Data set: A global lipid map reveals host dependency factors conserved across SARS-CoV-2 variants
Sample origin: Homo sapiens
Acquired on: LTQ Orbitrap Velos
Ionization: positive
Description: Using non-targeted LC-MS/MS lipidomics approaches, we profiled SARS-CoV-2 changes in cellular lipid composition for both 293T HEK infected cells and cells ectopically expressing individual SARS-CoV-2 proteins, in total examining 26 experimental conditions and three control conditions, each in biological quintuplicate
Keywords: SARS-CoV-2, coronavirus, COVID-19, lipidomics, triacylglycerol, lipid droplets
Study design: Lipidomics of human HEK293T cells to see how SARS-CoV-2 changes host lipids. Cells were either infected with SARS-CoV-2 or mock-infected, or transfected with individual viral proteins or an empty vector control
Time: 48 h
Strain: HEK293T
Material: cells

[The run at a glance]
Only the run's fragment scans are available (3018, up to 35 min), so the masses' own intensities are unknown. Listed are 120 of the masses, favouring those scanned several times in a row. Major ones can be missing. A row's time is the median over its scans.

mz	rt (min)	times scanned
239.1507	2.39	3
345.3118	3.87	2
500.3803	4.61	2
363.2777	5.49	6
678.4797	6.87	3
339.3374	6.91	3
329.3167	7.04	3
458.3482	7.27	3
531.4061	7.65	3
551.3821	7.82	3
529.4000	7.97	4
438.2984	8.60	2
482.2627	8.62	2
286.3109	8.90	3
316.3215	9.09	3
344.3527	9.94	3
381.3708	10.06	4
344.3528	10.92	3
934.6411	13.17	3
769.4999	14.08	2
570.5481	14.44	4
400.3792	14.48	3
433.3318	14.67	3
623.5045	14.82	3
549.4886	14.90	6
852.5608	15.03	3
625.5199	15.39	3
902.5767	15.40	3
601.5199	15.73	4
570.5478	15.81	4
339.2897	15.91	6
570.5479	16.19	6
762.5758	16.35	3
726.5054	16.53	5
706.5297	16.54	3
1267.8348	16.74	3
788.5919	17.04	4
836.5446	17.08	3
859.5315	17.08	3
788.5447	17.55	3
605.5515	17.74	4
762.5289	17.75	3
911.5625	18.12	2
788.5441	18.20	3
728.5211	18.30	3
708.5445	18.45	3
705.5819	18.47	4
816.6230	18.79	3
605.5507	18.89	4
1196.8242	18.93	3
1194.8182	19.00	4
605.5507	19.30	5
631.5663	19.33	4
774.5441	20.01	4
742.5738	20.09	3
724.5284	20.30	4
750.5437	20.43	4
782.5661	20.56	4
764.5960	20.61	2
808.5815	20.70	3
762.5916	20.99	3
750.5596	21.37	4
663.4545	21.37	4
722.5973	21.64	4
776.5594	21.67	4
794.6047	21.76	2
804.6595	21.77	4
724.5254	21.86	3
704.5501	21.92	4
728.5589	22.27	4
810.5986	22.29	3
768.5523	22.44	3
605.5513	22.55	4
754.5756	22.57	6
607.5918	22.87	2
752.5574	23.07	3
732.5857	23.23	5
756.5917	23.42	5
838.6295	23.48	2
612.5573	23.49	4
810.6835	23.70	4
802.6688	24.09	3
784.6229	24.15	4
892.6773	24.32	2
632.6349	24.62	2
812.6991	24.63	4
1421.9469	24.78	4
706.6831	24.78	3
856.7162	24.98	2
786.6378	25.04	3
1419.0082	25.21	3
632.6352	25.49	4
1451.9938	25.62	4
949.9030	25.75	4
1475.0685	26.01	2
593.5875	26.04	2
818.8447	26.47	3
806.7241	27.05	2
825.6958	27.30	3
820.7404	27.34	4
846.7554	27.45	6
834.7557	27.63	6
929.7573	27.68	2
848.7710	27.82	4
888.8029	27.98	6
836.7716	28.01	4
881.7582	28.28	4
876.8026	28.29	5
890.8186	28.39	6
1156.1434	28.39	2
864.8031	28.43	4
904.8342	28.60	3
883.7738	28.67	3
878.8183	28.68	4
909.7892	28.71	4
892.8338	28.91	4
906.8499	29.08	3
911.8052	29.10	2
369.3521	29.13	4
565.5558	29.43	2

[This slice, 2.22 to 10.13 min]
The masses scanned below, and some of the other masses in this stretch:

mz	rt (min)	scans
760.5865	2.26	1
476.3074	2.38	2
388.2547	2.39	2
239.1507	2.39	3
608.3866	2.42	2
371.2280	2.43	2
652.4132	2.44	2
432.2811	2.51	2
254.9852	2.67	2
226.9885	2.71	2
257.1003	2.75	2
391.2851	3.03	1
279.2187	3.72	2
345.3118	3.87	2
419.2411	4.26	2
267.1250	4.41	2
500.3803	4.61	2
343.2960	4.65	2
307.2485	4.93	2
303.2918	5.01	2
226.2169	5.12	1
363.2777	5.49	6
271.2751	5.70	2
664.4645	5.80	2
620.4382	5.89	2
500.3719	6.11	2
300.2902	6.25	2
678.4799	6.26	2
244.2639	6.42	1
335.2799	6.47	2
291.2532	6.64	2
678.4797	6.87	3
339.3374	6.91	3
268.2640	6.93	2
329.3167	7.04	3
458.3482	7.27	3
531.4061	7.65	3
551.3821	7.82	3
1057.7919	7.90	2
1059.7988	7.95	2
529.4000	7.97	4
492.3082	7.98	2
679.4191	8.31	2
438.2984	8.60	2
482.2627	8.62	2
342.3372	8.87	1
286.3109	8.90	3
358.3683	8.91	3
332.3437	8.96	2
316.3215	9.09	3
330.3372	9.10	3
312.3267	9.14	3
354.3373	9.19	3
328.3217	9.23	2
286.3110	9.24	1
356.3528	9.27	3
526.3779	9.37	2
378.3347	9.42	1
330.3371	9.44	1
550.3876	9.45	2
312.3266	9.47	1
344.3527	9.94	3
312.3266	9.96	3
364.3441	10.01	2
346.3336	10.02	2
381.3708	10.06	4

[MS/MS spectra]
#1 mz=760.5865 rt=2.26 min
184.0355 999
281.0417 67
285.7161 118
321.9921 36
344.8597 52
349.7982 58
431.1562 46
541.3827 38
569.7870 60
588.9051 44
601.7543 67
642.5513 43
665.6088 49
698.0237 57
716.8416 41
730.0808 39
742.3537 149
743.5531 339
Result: Ion formula probably C42H83NO8P+. A better scan would help confirm this.

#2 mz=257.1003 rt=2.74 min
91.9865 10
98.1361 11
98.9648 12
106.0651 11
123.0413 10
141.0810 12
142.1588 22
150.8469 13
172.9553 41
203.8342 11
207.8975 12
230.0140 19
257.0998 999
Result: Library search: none. No confident formula. Fragments with one fitting formula: 106.0651 C7H8N+.

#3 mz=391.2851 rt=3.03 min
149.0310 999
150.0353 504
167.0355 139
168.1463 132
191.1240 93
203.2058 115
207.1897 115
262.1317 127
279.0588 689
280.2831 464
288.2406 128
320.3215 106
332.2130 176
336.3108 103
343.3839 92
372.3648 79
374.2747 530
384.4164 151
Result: Ion formula probably C24H39O4+. A better scan would help confirm this. Some main peaks are unassigned, so the spectrum may be mixed.

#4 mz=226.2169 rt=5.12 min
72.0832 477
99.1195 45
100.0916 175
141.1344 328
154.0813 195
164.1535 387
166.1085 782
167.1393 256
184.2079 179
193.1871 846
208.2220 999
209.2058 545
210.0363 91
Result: Ion formula probably C14H28NO+. A better scan would help confirm this. Some main peaks are unassigned, so the spectrum may be mixed.

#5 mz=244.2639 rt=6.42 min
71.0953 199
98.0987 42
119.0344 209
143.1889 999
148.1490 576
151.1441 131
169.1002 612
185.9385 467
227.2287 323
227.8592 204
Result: Ion formula probably C15H34NO+. Some main peaks are unassigned, so the spectrum may be mixed.

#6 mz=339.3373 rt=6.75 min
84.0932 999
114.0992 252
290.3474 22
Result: The ion is C21H43N2O+. A better scan would help confirm this.

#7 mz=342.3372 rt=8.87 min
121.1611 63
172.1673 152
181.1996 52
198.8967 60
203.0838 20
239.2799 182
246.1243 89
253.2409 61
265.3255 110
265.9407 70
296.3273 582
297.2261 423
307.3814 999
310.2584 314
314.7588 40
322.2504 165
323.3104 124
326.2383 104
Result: Ion formula probably C21H44NO2+. A better scan would help confirm this. Some main peaks are unassigned, so the spectrum may be mixed.

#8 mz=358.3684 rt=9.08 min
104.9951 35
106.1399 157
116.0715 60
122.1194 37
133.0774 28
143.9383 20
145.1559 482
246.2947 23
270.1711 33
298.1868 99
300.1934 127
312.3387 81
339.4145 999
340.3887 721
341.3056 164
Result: Ion formula probably C22H48NO2+. Some main peaks are unassigned, so the spectrum may be mixed.

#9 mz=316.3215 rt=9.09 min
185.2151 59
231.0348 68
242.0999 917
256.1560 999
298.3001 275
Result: Ion formula probably C19H42NO2+. Some main peaks are unassigned, so the spectrum may be mixed.

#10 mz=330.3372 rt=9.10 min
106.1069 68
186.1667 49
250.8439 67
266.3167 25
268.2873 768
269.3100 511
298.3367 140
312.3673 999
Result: The ion is C20H44NO2+. A better scan would help confirm this. Some main peaks are unassigned, so the spectrum may be mixed.

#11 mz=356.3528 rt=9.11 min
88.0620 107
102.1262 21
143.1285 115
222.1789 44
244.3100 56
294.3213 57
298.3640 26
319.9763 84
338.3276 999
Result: The ion is C22H46NO2+. Some main peaks are unassigned, so the spectrum may be mixed.

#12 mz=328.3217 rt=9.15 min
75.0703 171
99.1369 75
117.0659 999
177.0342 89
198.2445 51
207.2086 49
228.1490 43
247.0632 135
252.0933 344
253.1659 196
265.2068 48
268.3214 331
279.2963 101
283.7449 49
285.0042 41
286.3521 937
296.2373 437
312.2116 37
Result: Ion formula probably C20H42NO2+. Some main peaks are unassigned, so the spectrum may be mixed.

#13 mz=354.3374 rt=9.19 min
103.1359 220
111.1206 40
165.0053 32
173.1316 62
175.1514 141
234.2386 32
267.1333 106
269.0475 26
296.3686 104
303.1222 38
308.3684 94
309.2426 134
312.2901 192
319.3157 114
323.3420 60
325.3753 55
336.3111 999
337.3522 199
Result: Ion formula probably C22H44NO2+. A better scan would help confirm this. Some main peaks are unassigned, so the spectrum may be mixed.

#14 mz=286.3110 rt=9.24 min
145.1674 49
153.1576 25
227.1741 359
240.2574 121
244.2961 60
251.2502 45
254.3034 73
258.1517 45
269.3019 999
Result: Ion formula probably C18H40NO+. A better scan would help confirm this. Some main peaks are unassigned, so the spectrum may be mixed.

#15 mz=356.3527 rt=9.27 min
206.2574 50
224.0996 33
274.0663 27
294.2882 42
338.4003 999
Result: The ion is C22H46NO2+. Some main peaks are unassigned, so the spectrum may be mixed.

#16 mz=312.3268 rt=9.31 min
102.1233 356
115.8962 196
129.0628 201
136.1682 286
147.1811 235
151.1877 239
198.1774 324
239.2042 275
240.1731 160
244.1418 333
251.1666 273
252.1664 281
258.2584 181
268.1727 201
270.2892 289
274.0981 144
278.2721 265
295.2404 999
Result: Ion formula probably C20H42NO+. A better scan would help confirm this. Some main peaks are unassigned, so the spectrum may be mixed.

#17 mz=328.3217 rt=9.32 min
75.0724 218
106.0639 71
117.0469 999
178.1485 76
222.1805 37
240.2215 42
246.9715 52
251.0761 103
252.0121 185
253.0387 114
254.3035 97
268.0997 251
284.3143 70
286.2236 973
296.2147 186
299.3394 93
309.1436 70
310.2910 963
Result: Ion formula probably C20H42NO2+. Some main peaks are unassigned, so the spectrum may be mixed.

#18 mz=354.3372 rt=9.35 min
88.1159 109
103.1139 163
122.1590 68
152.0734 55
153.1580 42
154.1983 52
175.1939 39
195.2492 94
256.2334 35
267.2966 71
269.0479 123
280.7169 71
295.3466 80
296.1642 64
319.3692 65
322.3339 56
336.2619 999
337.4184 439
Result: Ion formula probably C22H44NO2+. Some main peaks are unassigned, so the spectrum may be mixed.

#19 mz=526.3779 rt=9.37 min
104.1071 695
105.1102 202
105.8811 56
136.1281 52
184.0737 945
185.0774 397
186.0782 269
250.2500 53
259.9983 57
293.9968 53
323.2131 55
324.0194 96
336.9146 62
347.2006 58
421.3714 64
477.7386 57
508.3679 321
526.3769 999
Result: The ion is C26H55NO7P+. Class: Glycerophospholipids. The selected precursor is its M+2 isotope peak.

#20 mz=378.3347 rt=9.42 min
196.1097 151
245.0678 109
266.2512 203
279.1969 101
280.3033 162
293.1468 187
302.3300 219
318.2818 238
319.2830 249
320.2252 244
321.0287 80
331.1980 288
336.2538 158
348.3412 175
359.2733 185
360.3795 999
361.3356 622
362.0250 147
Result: The ion is C22H45NNaO2+. Another ion of the same compound would help confirm this. Some main peaks are unassigned, so the spectrum may be mixed.

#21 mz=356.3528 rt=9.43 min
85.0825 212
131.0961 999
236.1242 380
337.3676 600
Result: The ion is C22H46NO2+. Some main peaks are unassigned, so the spectrum may be mixed.

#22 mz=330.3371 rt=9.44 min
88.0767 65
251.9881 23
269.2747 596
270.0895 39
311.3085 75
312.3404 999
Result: Ion formula probably C20H44NO2+. A better scan would help confirm this. Some main peaks are unassigned, so the spectrum may be mixed.

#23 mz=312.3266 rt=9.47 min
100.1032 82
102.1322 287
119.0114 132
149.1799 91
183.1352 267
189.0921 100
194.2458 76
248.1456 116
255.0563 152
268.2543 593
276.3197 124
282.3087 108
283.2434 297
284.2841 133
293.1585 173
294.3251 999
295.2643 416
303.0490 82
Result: Ion formula probably C20H42NO+. A better scan would help confirm this. Some main peaks are unassigned, so the spectrum may be mixed.

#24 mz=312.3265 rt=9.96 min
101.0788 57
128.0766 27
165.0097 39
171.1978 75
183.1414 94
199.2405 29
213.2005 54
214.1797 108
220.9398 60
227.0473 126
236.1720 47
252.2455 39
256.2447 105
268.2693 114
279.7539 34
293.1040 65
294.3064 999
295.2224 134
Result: Ion formula probably C20H42NO+. Some main peaks are unassigned, so the spectrum may be mixed.

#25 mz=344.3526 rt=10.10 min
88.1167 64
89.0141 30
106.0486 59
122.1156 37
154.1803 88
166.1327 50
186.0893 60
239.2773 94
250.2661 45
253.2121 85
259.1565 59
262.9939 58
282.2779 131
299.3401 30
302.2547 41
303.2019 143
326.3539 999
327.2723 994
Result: Ion formula probably C21H46NO2+. Some main peaks are unassigned, so the spectrum may be mixed.

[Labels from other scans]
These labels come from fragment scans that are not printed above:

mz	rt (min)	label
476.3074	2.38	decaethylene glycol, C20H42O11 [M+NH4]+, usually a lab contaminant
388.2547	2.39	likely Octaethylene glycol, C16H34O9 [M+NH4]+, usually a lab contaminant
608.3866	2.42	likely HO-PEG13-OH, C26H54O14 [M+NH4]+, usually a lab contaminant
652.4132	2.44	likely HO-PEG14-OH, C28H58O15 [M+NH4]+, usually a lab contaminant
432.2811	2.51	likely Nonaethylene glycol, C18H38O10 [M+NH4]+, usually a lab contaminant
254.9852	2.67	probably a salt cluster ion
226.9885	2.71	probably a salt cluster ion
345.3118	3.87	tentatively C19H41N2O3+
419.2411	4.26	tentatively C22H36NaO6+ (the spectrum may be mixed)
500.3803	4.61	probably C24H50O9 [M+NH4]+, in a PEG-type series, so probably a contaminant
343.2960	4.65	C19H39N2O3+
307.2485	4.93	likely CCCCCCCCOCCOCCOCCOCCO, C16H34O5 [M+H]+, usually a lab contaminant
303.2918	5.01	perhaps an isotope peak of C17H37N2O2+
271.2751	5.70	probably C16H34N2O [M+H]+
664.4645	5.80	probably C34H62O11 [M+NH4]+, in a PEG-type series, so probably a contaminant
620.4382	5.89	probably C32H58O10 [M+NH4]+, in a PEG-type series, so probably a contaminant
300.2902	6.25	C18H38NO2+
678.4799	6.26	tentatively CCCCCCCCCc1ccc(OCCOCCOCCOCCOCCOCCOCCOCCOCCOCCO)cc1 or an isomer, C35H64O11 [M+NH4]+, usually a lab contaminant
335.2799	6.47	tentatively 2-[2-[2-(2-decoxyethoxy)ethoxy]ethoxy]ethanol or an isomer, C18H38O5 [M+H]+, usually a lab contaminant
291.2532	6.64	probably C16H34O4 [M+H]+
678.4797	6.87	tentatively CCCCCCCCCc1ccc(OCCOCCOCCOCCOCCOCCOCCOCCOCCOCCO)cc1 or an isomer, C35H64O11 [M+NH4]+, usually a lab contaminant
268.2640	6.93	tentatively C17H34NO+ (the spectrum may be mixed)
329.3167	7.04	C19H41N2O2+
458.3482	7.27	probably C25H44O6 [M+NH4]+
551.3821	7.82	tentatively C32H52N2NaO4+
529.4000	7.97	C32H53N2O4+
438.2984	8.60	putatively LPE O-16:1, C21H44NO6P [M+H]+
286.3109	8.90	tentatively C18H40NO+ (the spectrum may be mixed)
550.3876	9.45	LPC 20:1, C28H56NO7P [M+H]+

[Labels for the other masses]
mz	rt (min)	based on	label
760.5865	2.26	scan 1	tentatively C42H83NO8P+
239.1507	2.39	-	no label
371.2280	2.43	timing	probably [M+H]+ of the molecule that gives 388.2547 (likely Octaethylene glycol), usually a lab contaminant
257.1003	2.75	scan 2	no label
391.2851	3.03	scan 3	tentatively C24H39O4+ (the spectrum may be mixed)
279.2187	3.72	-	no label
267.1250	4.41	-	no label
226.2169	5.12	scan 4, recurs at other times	tentatively C14H28NO+ (the spectrum may be mixed) (perhaps background, or a peak's tail)
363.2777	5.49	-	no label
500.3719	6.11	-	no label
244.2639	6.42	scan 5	tentatively C15H34NO+ (the spectrum may be mixed)
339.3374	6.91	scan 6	probably C21H43N2O+
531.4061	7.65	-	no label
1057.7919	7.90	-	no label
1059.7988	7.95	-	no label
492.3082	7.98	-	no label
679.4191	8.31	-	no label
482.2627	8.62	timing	probably [M+2Na-H]+ of the molecule that gives 438.2984 (putatively LPE O-16:1)
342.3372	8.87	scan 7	tentatively C21H44NO2+ (the spectrum may be mixed)
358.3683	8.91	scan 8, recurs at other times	tentatively C22H48NO2+ (the spectrum may be mixed) (perhaps background, or a peak's tail)
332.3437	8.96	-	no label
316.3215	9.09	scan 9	tentatively C19H42NO2+ (the spectrum may be mixed)
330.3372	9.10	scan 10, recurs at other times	probably C20H44NO2+ (the spectrum may be mixed) (perhaps background, or a peak's tail)
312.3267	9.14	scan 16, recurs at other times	tentatively C20H42NO+ (the spectrum may be mixed) (perhaps background, or a peak's tail)
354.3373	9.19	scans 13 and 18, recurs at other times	tentatively C22H44NO2+ (the spectrum may be mixed) (perhaps background, or a peak's tail)
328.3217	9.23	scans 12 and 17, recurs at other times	tentatively C20H42NO2+ (the spectrum may be mixed) (perhaps background, or a peak's tail)
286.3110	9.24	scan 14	tentatively C18H40NO+ (the spectrum may be mixed)
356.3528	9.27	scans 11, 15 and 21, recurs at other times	probably C22H46NO2+ (the spectrum may be mixed) (perhaps background, or a peak's tail)
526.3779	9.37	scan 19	perhaps an isotope peak of C26H55NO7P+
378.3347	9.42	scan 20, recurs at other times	probably C22H45NNaO2+ (the spectrum may be mixed) (perhaps background, or a peak's tail)
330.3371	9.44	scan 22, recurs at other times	tentatively C20H44NO2+ (the spectrum may be mixed) (perhaps background, or a peak's tail)
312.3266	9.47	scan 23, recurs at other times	tentatively C20H42NO+ (the spectrum may be mixed) (perhaps background, or a peak's tail)
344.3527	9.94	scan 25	tentatively C21H46NO2+ (the spectrum may be mixed)
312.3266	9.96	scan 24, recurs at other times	tentatively C20H42NO+ (the spectrum may be mixed) (perhaps background, or a peak's tail)
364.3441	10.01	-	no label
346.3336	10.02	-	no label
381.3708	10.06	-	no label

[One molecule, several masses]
- At 2.39 min, 2 masses probably come from one molecule, likely Octaethylene glycol (C16H34O9), usually a lab contaminant: 388.2547 [M+NH4]+ and 371.2280 [M+H]+.
- At 8.60 min, 2 masses probably come from one molecule, putatively LPE O-16:1 (C21H44NO6P): 438.2984 [M+H]+ and 482.2627 [M+2Na-H]+.